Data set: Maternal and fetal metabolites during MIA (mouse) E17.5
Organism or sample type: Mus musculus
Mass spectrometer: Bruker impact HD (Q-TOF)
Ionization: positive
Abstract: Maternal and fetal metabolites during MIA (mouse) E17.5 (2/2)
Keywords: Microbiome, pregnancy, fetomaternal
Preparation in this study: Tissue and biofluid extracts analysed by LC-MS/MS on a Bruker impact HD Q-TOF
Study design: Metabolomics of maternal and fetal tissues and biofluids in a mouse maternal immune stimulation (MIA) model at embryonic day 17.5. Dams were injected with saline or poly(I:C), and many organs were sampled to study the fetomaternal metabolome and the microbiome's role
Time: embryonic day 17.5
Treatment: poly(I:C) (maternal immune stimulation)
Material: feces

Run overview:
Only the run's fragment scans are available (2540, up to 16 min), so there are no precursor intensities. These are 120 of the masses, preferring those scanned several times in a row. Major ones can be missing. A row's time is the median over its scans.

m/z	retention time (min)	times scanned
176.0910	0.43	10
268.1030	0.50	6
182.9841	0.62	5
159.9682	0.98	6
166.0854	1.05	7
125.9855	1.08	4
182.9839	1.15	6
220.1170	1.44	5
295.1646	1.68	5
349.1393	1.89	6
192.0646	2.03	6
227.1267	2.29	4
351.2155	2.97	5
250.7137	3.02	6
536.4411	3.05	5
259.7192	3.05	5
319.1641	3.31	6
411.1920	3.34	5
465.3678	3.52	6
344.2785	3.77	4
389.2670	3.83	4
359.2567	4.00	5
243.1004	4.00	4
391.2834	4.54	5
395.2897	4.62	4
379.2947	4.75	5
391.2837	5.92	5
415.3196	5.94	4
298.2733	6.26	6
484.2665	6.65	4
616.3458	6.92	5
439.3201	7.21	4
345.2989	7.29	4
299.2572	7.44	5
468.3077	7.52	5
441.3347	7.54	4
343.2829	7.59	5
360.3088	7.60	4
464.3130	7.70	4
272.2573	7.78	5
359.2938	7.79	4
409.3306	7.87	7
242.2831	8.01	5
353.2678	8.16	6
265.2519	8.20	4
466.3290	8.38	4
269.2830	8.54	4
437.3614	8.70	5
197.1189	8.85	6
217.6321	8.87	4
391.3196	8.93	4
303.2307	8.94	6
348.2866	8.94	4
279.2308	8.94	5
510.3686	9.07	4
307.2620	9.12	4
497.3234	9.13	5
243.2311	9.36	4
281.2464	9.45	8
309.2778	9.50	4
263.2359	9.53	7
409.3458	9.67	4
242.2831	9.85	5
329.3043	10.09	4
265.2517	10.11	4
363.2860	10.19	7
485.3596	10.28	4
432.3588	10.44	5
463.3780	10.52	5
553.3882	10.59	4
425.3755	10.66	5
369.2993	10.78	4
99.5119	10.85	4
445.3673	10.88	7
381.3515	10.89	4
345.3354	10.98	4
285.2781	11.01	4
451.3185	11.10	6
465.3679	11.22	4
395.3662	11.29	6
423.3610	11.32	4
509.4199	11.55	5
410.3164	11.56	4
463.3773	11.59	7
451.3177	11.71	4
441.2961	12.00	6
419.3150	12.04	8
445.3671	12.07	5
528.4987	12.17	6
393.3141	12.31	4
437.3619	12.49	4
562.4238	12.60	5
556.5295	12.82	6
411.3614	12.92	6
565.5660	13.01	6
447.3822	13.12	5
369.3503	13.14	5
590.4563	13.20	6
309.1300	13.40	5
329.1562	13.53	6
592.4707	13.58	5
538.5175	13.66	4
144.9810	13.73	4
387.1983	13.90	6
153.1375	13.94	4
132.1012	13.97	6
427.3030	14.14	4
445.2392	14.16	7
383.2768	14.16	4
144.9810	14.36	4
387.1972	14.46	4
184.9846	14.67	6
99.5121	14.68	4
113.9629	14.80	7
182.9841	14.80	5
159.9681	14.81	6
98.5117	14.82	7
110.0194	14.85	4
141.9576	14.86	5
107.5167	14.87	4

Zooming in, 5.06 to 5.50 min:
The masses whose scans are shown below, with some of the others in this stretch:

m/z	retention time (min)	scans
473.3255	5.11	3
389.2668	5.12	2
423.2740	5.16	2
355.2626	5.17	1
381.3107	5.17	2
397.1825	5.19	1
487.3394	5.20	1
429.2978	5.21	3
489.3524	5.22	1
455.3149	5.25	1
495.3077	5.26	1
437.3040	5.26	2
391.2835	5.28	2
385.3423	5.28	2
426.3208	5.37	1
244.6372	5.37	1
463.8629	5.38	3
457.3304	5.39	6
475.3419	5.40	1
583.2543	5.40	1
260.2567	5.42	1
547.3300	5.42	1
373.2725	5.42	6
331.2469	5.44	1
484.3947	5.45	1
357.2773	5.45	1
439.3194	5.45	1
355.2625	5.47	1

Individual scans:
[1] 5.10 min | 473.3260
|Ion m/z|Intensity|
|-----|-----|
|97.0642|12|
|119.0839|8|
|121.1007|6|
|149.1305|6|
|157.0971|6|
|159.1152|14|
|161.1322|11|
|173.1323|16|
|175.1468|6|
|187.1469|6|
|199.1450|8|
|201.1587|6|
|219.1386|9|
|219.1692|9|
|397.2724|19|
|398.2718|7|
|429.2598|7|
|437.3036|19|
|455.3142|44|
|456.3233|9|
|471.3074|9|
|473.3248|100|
Composition C29H45O5+; not identified further. (p = 1.00).
Peak assignments: 97.0642 = C6H9O+; 119.0839 = C9H11+; 121.1007 = C9H13+; 159.1152 = C12H15+; 161.1322 = C12H17+; 173.1323 = C13H17+; 175.1468 = C13H19+; 187.1469 = C14H19+; 397.2724 = C26H37O3+; 429.2598 = C26H37O5+; 437.3036 = C29H41O3+; 455.3142 = C29H43O4+; 456.3233 = C29H44O4+•; 473.3248 = precursor

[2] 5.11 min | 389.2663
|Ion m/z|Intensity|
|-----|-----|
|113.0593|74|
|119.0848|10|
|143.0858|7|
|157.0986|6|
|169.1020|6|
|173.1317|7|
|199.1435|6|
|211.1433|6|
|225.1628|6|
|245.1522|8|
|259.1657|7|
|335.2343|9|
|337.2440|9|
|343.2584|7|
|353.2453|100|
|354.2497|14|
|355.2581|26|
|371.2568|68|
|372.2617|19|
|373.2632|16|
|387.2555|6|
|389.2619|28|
Composition C24H37O4+; not identified further. (p = 1.00). Class: Steroids and steroid derivatives.
Structure candidates, most likely first: 3beta-Hydroxy-11-oxo-5beta-chol-8-en-24-oic Acid, CC(CCC(=O)O)C1CCC2C3=C(C(=O)CC21C)C1(C)CCC(O)CC1CC3 as [M+H]+, p=4%; 3,12-Diketocholanic acid, CC(CCC(=O)O)C1CCC2C3CCC4CC(=O)CCC4(C)C3CC(=O)C12C as [M+H]+, p=4%; 3beta,7alpha,12alpha-Trihydroxychol-5-en-24-oic Acid, CC(CCC(=O)O)C1CCC2C3C(O)C=C4CC(O)CCC4(C)C3CC(O)C12C as [M+H-H2O]+, p=3%; other, p=89%
Peak assignments: 113.0593 = C6H9O2+; 119.0848 = C9H11+; 143.0858 = C11H11+; 173.1317 = C13H17+; 225.1628 = C17H21+; 245.1522 = C16H21O2+; 335.2343 = C24H31O+; 353.2453 = C24H33O2+; 371.2568 = C24H35O3+; 389.2619 = precursor

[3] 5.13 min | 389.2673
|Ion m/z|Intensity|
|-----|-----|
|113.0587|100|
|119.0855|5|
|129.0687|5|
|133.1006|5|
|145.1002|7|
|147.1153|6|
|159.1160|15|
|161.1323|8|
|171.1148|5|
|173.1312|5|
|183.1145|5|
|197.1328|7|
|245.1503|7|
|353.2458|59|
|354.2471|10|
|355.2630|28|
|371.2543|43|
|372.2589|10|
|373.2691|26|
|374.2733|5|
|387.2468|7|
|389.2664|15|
Composition C24H37O4+; not identified further. (p = 1.00). Class: Steroids and steroid derivatives.
Peak assignments: 113.0587 = C6H9O2+; 119.0855 = C9H11+; 129.0687 = C10H9+; 133.1006 = C10H13+; 145.1002 = C11H13+; 147.1153 = C11H15+; 159.1160 = C12H15+; 161.1323 = C12H17+; 171.1148 = C13H15+; 173.1312 = C13H17+; 183.1145 = C14H15+; 353.2458 = C24H33O2+; 371.2543 = C24H35O3+; 389.2664 = precursor

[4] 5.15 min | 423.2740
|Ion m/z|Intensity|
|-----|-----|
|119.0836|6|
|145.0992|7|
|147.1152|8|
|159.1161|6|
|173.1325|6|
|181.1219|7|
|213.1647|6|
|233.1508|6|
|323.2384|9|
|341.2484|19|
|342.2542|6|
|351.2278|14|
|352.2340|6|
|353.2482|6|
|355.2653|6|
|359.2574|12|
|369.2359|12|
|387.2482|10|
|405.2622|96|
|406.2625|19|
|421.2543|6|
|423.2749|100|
Likely formula C24H38O6 ([M+H]+, ion C24H39O6+). (p = 0.89).
Peak assignments: 147.1152 = C11H15+; 159.1161 = C12H15+; 173.1325 = C13H17+; 181.1219 = C11H17O2+; 233.1508 = C15H21O2+; 351.2278 = C24H31O2+; 359.2574 = C23H35O3+; 387.2482 = C24H35O4+; 405.2622 = C24H37O5+; 423.2749 = precursor

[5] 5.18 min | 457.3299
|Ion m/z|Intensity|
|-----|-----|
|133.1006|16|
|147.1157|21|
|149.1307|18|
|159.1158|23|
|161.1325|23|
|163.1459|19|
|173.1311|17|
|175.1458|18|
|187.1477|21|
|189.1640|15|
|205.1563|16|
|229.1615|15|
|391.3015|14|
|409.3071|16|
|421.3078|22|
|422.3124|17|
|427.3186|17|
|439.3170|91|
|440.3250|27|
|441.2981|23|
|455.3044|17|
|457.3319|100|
Composition C29H45O4+; not identified further. (p = 0.96).
Peak assignments: 133.1006 = C10H13+; 147.1157 = C11H15+; 149.1307 = C11H17+; 159.1158 = C12H15+; 161.1325 = C12H17+; 173.1311 = C13H17+; 187.1477 = C14H19+; 189.1640 = C14H21+; 205.1563 = C14H21O+; 409.3071 = C28H41O2+; 421.3078 = C29H41O2+; 427.3186 = C28H43O3+; 439.3170 = C29H43O3+; 440.3250 = C29H44O3+•; 441.2981 = C28H41O4+; 457.3319 = precursor

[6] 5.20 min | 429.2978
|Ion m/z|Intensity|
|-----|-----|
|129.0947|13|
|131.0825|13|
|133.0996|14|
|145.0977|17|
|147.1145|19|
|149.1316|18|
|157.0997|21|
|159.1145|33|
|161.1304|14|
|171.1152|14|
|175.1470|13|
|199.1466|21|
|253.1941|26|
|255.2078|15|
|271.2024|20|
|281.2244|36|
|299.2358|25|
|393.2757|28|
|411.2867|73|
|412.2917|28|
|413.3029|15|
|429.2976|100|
Composition C27H41O4+; not identified further. (p = 0.98).
Structure candidates for C27H40O4 [M+H]+, most likely first: C=C1CCC(O)CC1=CC=C1CCCC2(C)C1CCC2C(C)CC1CC(C)(O)C(=O)O1, p=6%; Schidigeragenin B, C=C1CCC2(OC1)OC1CC3C4CCC5CC(O)CCC5(C)C4CC(=O)C3(C)C1C2C, p=5%; other, p=89%
Peak assignments: 133.0996 = C10H13+; 149.1316 = C11H17+; 157.0997 = C12H13+; 171.1152 = C13H15+; 175.1470 = C13H19+; 199.1466 = C15H19+; 253.1941 = C19H25+; 255.2078 = C19H27+; 271.2024 = C19H27O+; 281.2244 = C21H29+; 299.2358 = C21H31O+; 393.2757 = C27H37O2+; 411.2867 = C27H39O3+; 429.2976 = precursor

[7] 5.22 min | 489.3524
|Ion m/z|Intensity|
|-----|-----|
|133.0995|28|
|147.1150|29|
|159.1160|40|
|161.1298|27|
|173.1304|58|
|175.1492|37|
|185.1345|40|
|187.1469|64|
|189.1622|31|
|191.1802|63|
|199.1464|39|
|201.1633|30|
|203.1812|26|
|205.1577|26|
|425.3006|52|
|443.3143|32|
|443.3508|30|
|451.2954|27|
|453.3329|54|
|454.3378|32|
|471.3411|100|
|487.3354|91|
Best ion formula, uncertain: C30H49O5+. This scan alone may not settle the call. (p = 0.72).
Structure candidates for C30H48O5 [M+H]+, most likely first: euscaphic acid, CC1CCC2(C(=O)O)CCC3(C)C(=CCC4C5(C)CC(O)C(O)C(C)(C)C5CCC43C)C2C1(C)O, p=10%; bayogenin, CC1(C)CCC2(C(=O)O)CCC3(C)C(=CCC4C5(C)CC(O)C(O)C(C)(CO)C5CCC43C)C2C1, p=4%; uncaric acid, CC1CCC2(C(=O)O)CCC3(C)C(=CCC4C5(C)CCC(O)C(C)(C)C5C(O)CC43C)C2C1(C)O, p=3%; other, p=83%
Peak assignments: 133.0995 = C10H13+; 147.1150 = C11H15+; 159.1160 = C12H15+; 173.1304 = C13H17+; 187.1469 = C14H19+; 189.1622 = C14H21+; 199.1464 = C15H19+; 201.1633 = C15H21+; 205.1577 = C14H21O+; 425.3006 = C28H41O3+; 443.3143 = C28H43O4+; 443.3508 = C29H47O3+; 453.3329 = C30H45O3+; 471.3411 = C30H47O4+

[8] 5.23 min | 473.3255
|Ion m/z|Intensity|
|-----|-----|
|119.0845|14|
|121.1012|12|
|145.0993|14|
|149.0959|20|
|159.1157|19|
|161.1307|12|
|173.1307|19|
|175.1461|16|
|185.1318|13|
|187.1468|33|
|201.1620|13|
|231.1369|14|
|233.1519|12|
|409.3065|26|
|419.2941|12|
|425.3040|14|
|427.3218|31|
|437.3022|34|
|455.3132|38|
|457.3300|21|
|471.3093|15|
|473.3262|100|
Composition C29H45O5+; not identified further. (p = 1.00).
Peak assignments: 119.0845 = C9H11+; 121.1012 = C9H13+; 145.0993 = C11H13+; 149.0959 = C10H13O+; 159.1157 = C12H15+; 161.1307 = C12H17+; 173.1307 = C13H17+; 175.1461 = C13H19+; 185.1318 = C14H17+; 187.1468 = C14H19+; 201.1620 = C15H21+; 231.1369 = C15H19O2+; 233.1519 = C15H21O2+; 409.3065 = C28H41O2+; 419.2941 = C29H39O2+; 425.3040 = C28H41O3+; 437.3022 = C29H41O3+; 455.3132 = C29H43O4+; 473.3262 = precursor

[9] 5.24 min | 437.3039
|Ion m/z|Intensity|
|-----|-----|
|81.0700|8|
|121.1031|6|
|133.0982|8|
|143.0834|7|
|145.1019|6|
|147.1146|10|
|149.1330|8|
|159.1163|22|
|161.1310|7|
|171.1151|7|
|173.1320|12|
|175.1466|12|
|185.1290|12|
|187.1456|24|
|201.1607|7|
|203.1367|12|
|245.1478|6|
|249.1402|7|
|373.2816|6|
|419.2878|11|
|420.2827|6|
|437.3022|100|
Best ion formula, uncertain: C29H41O3+. This scan alone may not settle the call.

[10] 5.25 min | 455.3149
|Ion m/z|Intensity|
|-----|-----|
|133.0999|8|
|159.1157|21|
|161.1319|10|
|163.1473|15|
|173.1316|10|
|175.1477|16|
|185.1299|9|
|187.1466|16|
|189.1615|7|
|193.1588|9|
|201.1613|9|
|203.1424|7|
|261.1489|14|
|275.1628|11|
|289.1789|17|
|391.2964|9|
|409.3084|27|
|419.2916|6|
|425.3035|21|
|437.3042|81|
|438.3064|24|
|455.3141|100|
Composition C29H43O4+; not identified further. (p = 1.00).
Peak assignments: 133.0999 = C10H13+; 159.1157 = C12H15+; 161.1319 = C12H17+; 163.1473 = C12H19+; 173.1316 = C13H17+; 175.1477 = C13H19+; 187.1466 = C14H19+; 189.1615 = C14H21+; 193.1588 = C13H21O+; 201.1613 = C15H21+; 203.1424 = C14H19O+; 275.1628 = C17H23O3+; 289.1789 = C18H25O3+; 391.2964 = C28H39O+; 409.3084 = C28H41O2+; 419.2916 = C29H39O2+; 425.3035 = C28H41O3+; 437.3042 = C29H41O3+; 455.3141 = precursor

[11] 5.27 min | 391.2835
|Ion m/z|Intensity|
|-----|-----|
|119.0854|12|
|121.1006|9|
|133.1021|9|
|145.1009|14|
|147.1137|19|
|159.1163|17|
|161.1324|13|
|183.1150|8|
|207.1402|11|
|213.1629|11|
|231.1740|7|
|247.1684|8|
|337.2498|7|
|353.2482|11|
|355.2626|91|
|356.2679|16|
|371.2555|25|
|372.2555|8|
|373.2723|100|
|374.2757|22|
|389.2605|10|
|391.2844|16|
Composition C24H39O4+; not identified further. (p = 1.00). Class: Steroids and steroid derivatives.
Peak assignments: 119.0854 = C9H11+; 121.1006 = C9H13+; 145.1009 = C11H13+; 159.1163 = C12H15+; 161.1324 = C12H17+; 183.1150 = C14H15+; 213.1629 = C16H21+; 231.1740 = C16H23O+; 247.1684 = C16H23O2+; 337.2498 = C24H33O+; 355.2626 = C24H35O2+; 373.2723 = C24H37O3+; 391.2844 = precursor

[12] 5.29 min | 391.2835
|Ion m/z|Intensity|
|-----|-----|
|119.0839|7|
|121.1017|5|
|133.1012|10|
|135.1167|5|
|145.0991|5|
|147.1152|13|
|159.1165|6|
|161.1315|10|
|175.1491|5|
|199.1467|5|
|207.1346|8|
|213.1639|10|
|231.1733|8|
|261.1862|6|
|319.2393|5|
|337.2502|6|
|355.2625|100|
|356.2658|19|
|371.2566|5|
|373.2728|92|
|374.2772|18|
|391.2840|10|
Composition C24H39O4+; not identified further. (p = 1.00). Class: Steroids and steroid derivatives.
Peak assignments: 119.0839 = C9H11+; 133.1012 = C10H13+; 135.1167 = C10H15+; 147.1152 = C11H15+; 159.1165 = C12H15+; 161.1315 = C12H17+; 199.1467 = C15H19+; 213.1639 = C16H21+; 231.1733 = C16H23O+; 319.2393 = C24H31+; 337.2502 = C24H33O+; 355.2625 = C24H35O2+; 373.2728 = C24H37O3+; 391.2840 = precursor

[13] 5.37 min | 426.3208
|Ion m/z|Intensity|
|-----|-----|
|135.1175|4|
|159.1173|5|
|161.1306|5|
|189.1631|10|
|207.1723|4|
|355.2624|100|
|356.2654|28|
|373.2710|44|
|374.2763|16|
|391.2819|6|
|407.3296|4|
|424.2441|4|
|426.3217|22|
cholic acid, CC(CCC(=O)O)C1CCC2C3C(O)CC4CC(O)CCC4(C)C3CC(O)C12C or a close isomer (C24H40O5, [M+NH4]+). (p = 0.94). Class: Steroids and steroid derivatives.
Structure candidates for C24H40O5 [M+NH4]+, most likely first: cholic acid, CC(CCC(=O)O)C1CCC2C3C(O)CC4CC(O)CCC4(C)C3CC(O)C12C, p=30%; Muricholic acid, CC(CCC(=O)O)C1CCC2C3C(O)C(O)C4CC(O)CCC4(C)C3CCC12C, p=10%; CC(CCC(=O)O)C1C(O)CC2C3C(O)CC4CCCCC4(C)C3CC(O)C21C, p=7%; CC(CCC(=O)O)C1CC(O)C2C3CCC4CC(O)CCC4(C)C3C(O)CC12C, p=5%; 1,3,12-Trihydroxycholan-24-oic acid, CC(CCC(=O)O)C1CCC2C3CCC4CC(O)CC(O)C4(C)C3CC(O)C12C, p=4%; other, p=44%
Peak assignments: 161.1306 = C12H17+; 189.1631 = C14H21+; 207.1723 = C14H23O+; 355.2624 = C24H35O2+; 373.2710 = C24H37O3+; 391.2819 = C24H39O4+; 426.3217 = precursor

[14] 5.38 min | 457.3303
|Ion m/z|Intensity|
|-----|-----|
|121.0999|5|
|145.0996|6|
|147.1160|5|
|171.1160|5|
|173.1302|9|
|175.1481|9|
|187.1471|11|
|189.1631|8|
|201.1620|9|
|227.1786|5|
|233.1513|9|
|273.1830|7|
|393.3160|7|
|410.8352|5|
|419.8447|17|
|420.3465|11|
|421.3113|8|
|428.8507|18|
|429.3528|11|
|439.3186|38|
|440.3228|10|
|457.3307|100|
Composition C29H45O4+; not identified further. (p = 1.00).
Peak assignments: 121.0999 = C9H13+; 145.0996 = C11H13+; 147.1160 = C11H15+; 171.1160 = C13H15+; 175.1481 = C13H19+; 187.1471 = C14H19+; 189.1631 = C14H21+; 201.1620 = C15H21+; 227.1786 = C17H23+; 233.1513 = C15H21O2+; 273.1830 = C18H25O2+; 439.3186 = C29H43O3+; 457.3307 = precursor

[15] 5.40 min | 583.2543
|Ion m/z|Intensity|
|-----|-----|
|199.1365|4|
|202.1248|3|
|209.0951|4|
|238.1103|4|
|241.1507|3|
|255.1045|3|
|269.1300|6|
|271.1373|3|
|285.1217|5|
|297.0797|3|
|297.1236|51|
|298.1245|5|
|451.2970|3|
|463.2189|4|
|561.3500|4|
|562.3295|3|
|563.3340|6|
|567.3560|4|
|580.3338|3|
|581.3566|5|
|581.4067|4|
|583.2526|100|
Likely formula C33H34N4O6 ([M+H]+, ion C33H35N4O6+). (p = 0.86).
Peak assignments: 209.0951 = C15H13O+; 241.1507 = C7H21N4O5+; 269.1300 = C21H17+; 271.1373 = C11H19N4O4+; 285.1217 = C16H17N2O3+; 297.0797 = C11H13N4O6+; 463.2189 = C27H31N2O5+; 583.2526 = precursor

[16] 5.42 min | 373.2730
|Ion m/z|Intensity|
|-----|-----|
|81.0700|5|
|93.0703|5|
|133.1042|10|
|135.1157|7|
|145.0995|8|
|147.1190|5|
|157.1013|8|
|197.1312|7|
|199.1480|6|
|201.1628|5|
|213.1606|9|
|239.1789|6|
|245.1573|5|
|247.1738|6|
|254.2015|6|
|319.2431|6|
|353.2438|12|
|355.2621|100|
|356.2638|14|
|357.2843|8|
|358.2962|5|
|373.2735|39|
Appears at about the same time as scan 13, and the two masses fit one molecule, C24H40O5, as [M+NH4]+ there and [M+H-2H2O]+ here. So this ion is probably C24H37O3+.
Peak assignments: 81.0700 = C6H9+; 93.0703 = C7H9+; 135.1157 = C10H15+; 145.0995 = C11H13+; 157.1013 = C12H13+; 197.1312 = C15H17+; 199.1480 = C15H19+; 201.1628 = C15H21+; 239.1789 = C18H23+; 355.2621 = C24H35O2+; 373.2735 = precursor

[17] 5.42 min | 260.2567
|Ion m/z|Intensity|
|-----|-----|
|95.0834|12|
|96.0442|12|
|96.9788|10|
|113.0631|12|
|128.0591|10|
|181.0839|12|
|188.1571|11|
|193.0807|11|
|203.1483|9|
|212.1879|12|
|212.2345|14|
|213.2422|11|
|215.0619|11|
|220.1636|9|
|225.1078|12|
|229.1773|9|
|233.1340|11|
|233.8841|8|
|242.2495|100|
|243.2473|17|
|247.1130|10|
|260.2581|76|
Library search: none. No formula scored well.

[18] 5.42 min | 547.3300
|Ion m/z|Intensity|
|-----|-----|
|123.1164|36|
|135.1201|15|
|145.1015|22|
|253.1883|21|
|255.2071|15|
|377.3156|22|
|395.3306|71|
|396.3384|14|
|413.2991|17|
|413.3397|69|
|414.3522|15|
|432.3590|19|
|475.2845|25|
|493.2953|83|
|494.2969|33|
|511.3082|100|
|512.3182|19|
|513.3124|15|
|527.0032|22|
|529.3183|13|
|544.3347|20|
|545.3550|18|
Best ion formula, uncertain: C28H51O8S+. (p = 0.70). Class: Steroids and steroid derivatives.
Peak assignments: 123.1164 = C9H15+; 395.3306 = C25H47OS+; 413.3397 = C25H49O2S+; 475.2845 = C28H43O4S+; 493.2953 = C28H45O5S+; 511.3082 = C28H47O6S+; 529.3183 = C28H49O7S+

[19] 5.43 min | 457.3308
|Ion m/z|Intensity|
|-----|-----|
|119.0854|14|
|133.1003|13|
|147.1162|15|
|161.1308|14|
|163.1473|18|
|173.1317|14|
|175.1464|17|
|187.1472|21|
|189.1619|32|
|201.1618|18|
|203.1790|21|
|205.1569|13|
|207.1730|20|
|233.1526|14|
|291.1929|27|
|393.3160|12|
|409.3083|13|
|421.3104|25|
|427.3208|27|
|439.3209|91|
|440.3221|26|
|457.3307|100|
Composition C29H45O4+; not identified further. (p = 1.00).
Peak assignments: 119.0854 = C9H11+; 133.1003 = C10H13+; 147.1162 = C11H15+; 161.1308 = C12H17+; 163.1473 = C12H19+; 173.1317 = C13H17+; 175.1464 = C13H19+; 187.1472 = C14H19+; 189.1619 = C14H21+; 201.1618 = C15H21+; 203.1790 = C15H23+; 205.1569 = C14H21O+; 207.1730 = C14H23O+; 233.1526 = C15H21O2+; 291.1929 = C18H27O3+; 409.3083 = C28H41O2+; 421.3104 = C29H41O2+; 427.3208 = C28H43O3+; 439.3209 = C29H43O3+; 457.3307 = precursor

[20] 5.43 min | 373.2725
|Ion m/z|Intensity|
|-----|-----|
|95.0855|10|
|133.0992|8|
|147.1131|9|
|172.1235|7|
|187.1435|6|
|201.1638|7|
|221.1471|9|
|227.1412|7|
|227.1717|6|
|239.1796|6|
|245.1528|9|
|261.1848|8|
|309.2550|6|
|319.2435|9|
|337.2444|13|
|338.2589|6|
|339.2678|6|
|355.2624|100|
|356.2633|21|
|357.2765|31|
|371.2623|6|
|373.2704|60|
Elutes with scan 13, and together they fit one molecule, C24H40O5, as [M+NH4]+ there and [M+H-2H2O]+ here. That would make the ion C24H37O3+.
Peak assignments: 95.0855 = C7H11+; 201.1638 = C15H21+; 227.1412 = C16H19O+; 239.1796 = C18H23+; 245.1528 = C16H21O2+; 261.1848 = C17H25O2+; 309.2550 = C23H33+; 355.2624 = C24H35O2+; 373.2704 = precursor

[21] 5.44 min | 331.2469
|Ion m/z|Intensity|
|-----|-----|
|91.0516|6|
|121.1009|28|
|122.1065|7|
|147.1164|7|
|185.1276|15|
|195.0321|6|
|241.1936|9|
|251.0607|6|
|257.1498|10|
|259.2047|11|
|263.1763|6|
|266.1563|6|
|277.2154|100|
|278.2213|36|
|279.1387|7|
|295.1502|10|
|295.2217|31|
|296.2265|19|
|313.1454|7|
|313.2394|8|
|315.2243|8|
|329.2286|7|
Likely formula C18H34O5 ([M+H]+, ion C18H35O5+). (p = 0.81). Class: Fatty Acyls.
Peak assignments: 121.1009 = C9H13+; 147.1164 = C11H15+; 241.1936 = C18H25+; 259.2047 = C18H27O+; 277.2154 = C18H29O2+

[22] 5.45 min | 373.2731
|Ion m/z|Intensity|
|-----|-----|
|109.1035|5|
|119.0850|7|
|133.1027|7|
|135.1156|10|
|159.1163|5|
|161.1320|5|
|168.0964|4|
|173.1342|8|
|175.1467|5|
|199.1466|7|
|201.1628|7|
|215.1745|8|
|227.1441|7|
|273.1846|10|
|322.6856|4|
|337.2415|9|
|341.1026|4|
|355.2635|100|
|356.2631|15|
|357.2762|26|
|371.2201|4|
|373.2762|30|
Elutes with scan 13, and the two masses fit one molecule, C24H40O5, as [M+NH4]+ there and [M+H-2H2O]+ here. That would make the ion C24H37O3+.
Peak assignments: 119.0850 = C9H11+; 135.1156 = C10H15+; 159.1163 = C12H15+; 161.1320 = C12H17+; 175.1467 = C13H19+; 199.1466 = C15H19+; 201.1628 = C15H21+; 273.1846 = C18H25O2+; 355.2635 = C24H35O2+

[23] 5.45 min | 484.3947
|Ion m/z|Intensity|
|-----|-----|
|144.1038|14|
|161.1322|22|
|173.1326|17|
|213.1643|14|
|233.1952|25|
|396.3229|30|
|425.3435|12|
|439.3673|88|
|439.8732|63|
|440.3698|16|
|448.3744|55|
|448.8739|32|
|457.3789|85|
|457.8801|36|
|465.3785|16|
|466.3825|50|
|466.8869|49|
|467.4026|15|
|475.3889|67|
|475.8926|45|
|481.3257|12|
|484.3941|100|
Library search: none. No formula scored well. Mass differences fit H2O to 466.3825, 2 H2O to 448.3744. Low-mass fragments fit 173.1326 C13H17+, 161.1322 C12H17+.

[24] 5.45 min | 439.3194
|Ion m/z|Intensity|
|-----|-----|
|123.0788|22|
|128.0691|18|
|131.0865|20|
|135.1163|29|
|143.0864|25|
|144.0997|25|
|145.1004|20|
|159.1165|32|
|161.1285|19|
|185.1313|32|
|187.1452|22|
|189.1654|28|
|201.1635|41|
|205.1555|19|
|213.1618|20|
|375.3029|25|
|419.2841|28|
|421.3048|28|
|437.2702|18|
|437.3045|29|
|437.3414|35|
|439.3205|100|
Best ion formula, uncertain: C29H43O3+. This scan alone may not settle the call.

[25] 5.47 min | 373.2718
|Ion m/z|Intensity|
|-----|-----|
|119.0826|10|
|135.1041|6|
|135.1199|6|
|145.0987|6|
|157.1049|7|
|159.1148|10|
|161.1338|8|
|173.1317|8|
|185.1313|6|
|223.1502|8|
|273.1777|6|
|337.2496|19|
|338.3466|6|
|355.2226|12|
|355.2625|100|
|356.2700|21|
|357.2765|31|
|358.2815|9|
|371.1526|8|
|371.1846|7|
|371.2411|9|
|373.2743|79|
Elutes with scan 13, and together they fit one molecule, C24H40O5, as [M+NH4]+ there and [M+H-2H2O]+ here. So this ion is probably C24H37O3+.
Peak assignments: 173.1317 = C13H17+; 185.1313 = C14H17+; 337.2496 = C24H33O+; 355.2625 = C24H35O2+; 356.2700 = C24H36O2+•; 373.2743 = precursor

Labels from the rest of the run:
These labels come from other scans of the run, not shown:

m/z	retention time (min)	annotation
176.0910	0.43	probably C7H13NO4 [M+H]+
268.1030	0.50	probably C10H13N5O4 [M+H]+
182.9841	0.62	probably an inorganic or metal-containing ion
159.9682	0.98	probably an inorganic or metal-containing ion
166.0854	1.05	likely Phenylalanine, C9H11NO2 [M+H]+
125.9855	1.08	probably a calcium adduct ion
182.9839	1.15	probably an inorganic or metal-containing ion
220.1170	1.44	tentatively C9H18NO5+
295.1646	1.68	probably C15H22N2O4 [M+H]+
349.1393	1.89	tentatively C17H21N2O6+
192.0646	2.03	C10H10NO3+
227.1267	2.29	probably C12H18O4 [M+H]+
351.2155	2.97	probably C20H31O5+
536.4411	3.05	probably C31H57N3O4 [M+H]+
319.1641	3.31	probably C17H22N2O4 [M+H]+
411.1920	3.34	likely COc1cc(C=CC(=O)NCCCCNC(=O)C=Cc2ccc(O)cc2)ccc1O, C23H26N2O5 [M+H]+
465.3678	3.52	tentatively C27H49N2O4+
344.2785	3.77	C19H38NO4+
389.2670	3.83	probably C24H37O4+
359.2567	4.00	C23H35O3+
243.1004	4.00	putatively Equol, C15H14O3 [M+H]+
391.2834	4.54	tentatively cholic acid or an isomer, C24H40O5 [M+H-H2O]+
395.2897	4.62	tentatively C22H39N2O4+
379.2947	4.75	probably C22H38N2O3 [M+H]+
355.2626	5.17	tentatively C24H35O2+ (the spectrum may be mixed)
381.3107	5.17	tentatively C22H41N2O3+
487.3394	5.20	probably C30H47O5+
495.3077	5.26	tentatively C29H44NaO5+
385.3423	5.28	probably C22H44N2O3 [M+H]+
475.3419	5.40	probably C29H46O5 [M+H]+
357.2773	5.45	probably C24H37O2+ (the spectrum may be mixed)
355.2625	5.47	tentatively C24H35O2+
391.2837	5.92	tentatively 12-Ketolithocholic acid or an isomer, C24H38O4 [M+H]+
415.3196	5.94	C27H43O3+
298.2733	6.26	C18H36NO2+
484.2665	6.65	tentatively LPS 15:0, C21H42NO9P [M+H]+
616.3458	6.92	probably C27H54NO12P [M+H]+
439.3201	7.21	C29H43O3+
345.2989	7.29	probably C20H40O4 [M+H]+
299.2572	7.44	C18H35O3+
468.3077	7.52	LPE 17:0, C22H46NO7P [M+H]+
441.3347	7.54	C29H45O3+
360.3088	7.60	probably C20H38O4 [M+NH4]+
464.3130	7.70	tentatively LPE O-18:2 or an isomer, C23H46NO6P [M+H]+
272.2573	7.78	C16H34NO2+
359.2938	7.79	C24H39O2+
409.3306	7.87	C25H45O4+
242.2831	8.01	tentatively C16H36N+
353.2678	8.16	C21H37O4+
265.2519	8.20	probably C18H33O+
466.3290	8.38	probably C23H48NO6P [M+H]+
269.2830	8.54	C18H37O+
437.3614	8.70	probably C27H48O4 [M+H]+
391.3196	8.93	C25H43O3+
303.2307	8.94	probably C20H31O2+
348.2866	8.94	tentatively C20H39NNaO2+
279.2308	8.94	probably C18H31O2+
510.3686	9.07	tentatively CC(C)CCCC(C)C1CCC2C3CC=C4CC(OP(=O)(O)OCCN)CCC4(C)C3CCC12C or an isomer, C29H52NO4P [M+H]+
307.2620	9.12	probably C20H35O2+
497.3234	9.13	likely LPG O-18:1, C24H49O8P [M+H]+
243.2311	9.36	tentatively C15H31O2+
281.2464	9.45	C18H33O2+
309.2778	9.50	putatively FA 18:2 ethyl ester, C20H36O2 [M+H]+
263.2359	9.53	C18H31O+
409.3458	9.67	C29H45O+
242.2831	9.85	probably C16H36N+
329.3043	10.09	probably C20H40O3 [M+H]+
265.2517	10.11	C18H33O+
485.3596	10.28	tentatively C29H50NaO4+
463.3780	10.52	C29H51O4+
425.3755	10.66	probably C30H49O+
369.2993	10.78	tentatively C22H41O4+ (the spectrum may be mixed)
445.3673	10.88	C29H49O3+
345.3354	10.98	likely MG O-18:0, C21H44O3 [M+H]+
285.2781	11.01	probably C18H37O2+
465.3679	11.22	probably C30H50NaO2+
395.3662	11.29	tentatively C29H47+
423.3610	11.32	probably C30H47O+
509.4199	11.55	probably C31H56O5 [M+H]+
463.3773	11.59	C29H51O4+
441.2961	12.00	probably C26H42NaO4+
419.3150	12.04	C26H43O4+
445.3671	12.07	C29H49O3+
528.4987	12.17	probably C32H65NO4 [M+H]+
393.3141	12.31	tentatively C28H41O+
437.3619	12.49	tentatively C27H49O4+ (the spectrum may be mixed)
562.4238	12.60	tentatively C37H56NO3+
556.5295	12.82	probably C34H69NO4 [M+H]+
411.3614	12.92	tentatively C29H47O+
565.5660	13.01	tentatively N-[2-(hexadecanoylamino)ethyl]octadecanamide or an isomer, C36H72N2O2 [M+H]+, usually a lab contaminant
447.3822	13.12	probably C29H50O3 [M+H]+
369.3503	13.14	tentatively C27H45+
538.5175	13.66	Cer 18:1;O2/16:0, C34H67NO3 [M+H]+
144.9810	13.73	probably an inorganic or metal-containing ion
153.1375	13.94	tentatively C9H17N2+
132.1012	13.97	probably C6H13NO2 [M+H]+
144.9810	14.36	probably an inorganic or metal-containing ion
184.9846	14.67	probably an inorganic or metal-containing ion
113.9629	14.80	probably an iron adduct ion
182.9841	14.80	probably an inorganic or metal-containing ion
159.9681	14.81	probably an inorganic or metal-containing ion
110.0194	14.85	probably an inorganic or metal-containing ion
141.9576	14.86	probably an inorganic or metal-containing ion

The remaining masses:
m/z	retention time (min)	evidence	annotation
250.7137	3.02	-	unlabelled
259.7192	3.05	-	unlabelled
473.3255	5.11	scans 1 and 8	C29H45O5+
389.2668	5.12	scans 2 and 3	C24H37O4+
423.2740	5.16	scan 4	probably C24H38O6 [M+H]+
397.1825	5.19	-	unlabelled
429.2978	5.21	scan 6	C27H41O4+
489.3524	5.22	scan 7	tentatively C30H49O5+
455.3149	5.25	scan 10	C29H43O4+
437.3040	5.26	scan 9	tentatively C29H41O3+
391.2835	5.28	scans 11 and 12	C24H39O4+
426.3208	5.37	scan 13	cholic acid or an isomer, C24H40O5 [M+NH4]+
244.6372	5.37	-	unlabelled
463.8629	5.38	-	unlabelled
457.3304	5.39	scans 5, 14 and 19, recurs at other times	C29H45O4+ (perhaps background, or a peak's tail)
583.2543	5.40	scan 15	probably C33H34N4O6 [M+H]+
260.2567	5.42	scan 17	unlabelled
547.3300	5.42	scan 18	tentatively C28H51O8S+
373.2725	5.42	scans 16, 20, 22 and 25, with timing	probably [M+H-2H2O]+ of the molecule that gives 426.3208 (cholic acid or an isomer)
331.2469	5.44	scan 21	probably C18H34O5 [M+H]+
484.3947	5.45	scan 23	unlabelled
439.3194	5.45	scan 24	tentatively C29H43O3+
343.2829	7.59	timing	probably [M+H]+ of the molecule that gives 360.3088 (C20H38O4)
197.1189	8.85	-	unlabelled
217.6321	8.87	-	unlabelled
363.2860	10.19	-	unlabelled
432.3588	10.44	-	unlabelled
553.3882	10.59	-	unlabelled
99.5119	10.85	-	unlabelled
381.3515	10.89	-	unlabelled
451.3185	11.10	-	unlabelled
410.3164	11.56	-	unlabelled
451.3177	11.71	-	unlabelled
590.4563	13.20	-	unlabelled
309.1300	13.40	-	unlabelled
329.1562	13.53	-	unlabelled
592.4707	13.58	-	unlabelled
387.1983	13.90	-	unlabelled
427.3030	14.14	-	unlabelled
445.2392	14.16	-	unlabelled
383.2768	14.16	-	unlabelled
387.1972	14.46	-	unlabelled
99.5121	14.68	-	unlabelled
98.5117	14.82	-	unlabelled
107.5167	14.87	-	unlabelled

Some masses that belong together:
- At 5.37 min, 2 masses probably come from one molecule, cholic acid or an isomer (C24H40O5): 426.3208 [M+NH4]+ and 373.2725 [M+H-2H2O]+.
- At 7.60 min, 2 masses probably come from one molecule, C20H38O4: 360.3088 [M+NH4]+ and 343.2829 [M+H]+.